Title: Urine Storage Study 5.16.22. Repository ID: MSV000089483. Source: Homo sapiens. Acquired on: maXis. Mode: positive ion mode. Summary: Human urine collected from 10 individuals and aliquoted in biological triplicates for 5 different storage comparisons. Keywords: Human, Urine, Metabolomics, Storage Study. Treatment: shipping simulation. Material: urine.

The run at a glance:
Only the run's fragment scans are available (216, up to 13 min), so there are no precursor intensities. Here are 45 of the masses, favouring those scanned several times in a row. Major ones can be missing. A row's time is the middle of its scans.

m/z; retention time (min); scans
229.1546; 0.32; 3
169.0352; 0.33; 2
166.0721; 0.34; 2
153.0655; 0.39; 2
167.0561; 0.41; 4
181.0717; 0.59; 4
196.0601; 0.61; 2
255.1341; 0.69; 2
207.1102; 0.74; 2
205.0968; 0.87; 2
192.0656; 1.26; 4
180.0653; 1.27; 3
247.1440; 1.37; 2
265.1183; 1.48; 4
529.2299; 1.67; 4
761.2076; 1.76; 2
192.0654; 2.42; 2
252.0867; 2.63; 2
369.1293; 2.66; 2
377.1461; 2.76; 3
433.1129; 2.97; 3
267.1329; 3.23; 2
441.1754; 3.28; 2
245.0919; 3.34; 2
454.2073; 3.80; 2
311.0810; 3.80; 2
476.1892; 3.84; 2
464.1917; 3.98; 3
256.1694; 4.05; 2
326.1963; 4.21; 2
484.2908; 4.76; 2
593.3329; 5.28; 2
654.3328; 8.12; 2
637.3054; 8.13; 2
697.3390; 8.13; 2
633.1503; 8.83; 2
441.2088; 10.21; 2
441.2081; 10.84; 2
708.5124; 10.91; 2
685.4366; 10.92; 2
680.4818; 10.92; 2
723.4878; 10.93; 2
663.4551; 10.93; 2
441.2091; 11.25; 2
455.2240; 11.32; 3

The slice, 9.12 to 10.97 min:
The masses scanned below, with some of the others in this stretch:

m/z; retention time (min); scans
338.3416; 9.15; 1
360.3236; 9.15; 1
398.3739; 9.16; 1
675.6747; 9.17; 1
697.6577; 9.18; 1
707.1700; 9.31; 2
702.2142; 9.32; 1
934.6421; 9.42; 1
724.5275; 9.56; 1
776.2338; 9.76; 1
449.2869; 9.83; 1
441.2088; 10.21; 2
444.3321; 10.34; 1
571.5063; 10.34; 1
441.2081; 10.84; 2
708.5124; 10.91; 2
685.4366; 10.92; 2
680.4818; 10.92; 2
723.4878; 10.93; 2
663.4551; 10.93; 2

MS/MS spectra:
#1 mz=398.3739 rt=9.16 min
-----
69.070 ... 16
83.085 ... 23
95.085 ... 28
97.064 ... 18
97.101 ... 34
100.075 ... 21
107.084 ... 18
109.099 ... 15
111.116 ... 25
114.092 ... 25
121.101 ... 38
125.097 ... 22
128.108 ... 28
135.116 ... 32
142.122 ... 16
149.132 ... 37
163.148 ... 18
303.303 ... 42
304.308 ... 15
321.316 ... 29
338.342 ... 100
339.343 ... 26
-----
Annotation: Small ions: 163.148 C12H19+, 128.108 C7H14NO+, 125.097 C8H13O+, 121.101 C9H13+, 114.092 C6H12NO+, 111.116 C8H15+, 97.101 C7H13+, 83.085 C6H11+, 69.070 C5H9+. Tentative formulas, best first: C23H48N3O2+ 0.29. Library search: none.

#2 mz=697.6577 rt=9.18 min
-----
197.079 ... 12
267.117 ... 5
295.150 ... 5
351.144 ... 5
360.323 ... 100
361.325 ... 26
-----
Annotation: Tentative composition C44H86N2NaO2+. Estimated probability 0.63.

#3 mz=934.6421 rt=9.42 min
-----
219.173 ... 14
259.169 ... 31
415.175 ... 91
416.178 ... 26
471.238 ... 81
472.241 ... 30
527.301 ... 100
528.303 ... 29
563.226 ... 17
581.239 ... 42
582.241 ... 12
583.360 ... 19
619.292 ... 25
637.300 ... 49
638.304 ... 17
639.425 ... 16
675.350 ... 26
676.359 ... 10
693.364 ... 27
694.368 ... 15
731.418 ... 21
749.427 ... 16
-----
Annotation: Tentative composition C56H88NO10+. A better scan would help confirm this. Estimated probability 0.80.
Peaks: 749.427 C44H61O10+; 693.364 C40H53O10+; 639.425 C39H59O7+; 637.300 C36H45O10+; 583.360 C35H51O7+; 581.239 C32H37O10+; 471.238 C27H35O7+; 415.175 C23H27O7+; 259.169 C17H23O2+; 219.173 C15H23O+

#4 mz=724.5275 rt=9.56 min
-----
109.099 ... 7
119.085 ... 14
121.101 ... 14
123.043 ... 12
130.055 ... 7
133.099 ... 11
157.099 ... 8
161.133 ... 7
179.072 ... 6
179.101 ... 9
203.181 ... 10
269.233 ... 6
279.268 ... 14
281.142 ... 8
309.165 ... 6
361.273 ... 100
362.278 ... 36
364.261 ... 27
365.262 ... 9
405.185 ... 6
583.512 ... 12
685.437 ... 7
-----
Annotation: A weak lead: PE O-36:5, C41H74NO7P, [M+H]+. Estimated probability 0.52.
Peaks: 583.512 C39H67O3+; 361.273 C23H37O3+; 309.165 C24H21+; 279.268 C19H35O+; 161.133 C12H17+; 123.043 C7H7O2+; 121.101 C9H13+; 119.085 C9H11+; 109.099 C8H13+

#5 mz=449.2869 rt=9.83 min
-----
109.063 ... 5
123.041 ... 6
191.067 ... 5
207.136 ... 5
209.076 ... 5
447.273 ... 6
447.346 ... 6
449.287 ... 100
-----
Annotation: [M+Na]+ of C24H42O6; best candidate, uncertain: CC(C)(C)CC(C)(C)c1ccc(OCCOCCOCCOCCOCCO)cc1. This ion alone may not settle the call. Estimated probability 0.54.
Peaks: 449.287 precursor; 209.076 C9H14NaO4+; 191.067 C9H12NaO3+; 123.041 C5H8NaO2+

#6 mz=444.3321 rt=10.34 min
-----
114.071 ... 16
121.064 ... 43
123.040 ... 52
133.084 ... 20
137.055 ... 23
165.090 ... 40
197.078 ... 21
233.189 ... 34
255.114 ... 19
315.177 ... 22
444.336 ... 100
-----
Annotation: Ion C24H46NO6+, likely [M+NH4]+ of C24H42O6; structure open. Estimated probability 0.93.
Peaks: 315.177 C16H27O6+; 233.189 C16H25O+; 165.090 C10H13O2+; 121.064 C8H9O+
Possible structures for C24H42O6 [M+NH4]+ (probability): 25% CC(C)(C)CC(C)(C)c1ccc(OCCOCCOCCOCCOCCO)cc1; 6% CCCCCCCCc1ccc(OCCOCCOCCOCCOCCO)cc1; 69% other

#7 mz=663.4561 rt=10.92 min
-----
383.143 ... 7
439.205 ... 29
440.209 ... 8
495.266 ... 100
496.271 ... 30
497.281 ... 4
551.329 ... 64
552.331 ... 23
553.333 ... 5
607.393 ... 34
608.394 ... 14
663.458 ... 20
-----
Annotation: C42H63O4P, seen as [M+H]+. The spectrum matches Tris(2,4-di-tert-butylphenyl)phosphate, CC(C)(C)c1ccc(OP(=O)(Oc2ccc(C(C)(C)C)cc2C(C)(C)C)Oc2ccc(C(C)(C)C)cc2C(C)(C)C)c(C(C)(C)C)c1 (MSI level 2).
Peaks: 663.458 precursor; 607.393 C38H56O4P+ (loss of C4H8); 551.329 C34H48O4P+; 495.266 C30H40O4P+; 439.205 C26H32O4P+

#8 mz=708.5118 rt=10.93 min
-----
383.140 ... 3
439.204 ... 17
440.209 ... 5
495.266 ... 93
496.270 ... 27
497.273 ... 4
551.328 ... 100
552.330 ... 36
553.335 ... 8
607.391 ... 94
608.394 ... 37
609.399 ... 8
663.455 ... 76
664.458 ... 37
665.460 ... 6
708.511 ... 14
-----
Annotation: Losses from the precursor: C2H7N to 663.455. Tentative formulas, best first: C37H75NO9P+ 0.08. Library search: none.

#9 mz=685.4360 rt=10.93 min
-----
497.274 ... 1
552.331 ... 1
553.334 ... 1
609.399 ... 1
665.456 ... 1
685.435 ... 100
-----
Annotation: Elutes with scan 7, and the two masses fit one molecule, C42H63O4P, as [M+H]+ there and [M+Na]+ here. [M+Na]+ of C42H63O4P, probably Tris(2,4-di-tert-butylphenyl)phosphate, CC(C)(C)c1ccc(OP(=O)(Oc2ccc(C(C)(C)C)cc2C(C)(C)C)Oc2ccc(C(C)(C)C)cc2C(C)(C)C)c(C(C)(C)C)c1. Estimated probability 0.75. Likely class: Organic phosphoric acids and derivatives. This ion alone may not settle the call.
Peaks: 685.435 precursor; 497.274 C28H43NaO4P+

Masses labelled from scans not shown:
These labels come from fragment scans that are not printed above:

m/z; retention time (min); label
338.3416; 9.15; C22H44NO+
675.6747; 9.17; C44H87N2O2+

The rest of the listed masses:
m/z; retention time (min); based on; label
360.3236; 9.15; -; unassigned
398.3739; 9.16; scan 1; unassigned
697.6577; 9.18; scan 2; tentatively C44H86N2NaO2+
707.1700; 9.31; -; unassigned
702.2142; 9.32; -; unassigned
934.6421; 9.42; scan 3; tentatively C56H88NO10+
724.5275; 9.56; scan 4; tentatively PE O-36:5, C41H74NO7P [M+H]+
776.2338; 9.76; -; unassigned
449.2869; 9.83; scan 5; tentatively CC(C)(C)CC(C)(C)c1ccc(OCCOCCOCCOCCOCCO)cc1, C24H42O6 [M+Na]+, usually a lab contaminant
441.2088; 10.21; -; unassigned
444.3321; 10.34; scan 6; probably C24H42O6 [M+NH4]+
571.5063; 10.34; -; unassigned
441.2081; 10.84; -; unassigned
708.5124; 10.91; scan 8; unassigned
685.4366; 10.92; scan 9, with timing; probably [M+Na]+ of the molecule that gives 663.4551 (putatively Tris(2,4-di-tert-butylphenyl)phosphate), usually a lab contaminant
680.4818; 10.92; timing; probably [M+NH4]+ of the molecule that gives 663.4551 (putatively Tris(2,4-di-tert-butylphenyl)phosphate), usually a lab contaminant
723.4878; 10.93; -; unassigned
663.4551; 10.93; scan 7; putatively Tris(2,4-di-tert-butylphenyl)phosphate, C42H63O4P [M+H]+, usually a lab contaminant

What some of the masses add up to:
- At 10.93 min, 3 masses probably come from one molecule, putatively Tris(2,4-di-tert-butylphenyl)phosphate (C42H63O4P), usually a lab contaminant: 663.4551 [M+H]+, 685.4366 [M+Na]+ and 680.4818 [M+NH4]+.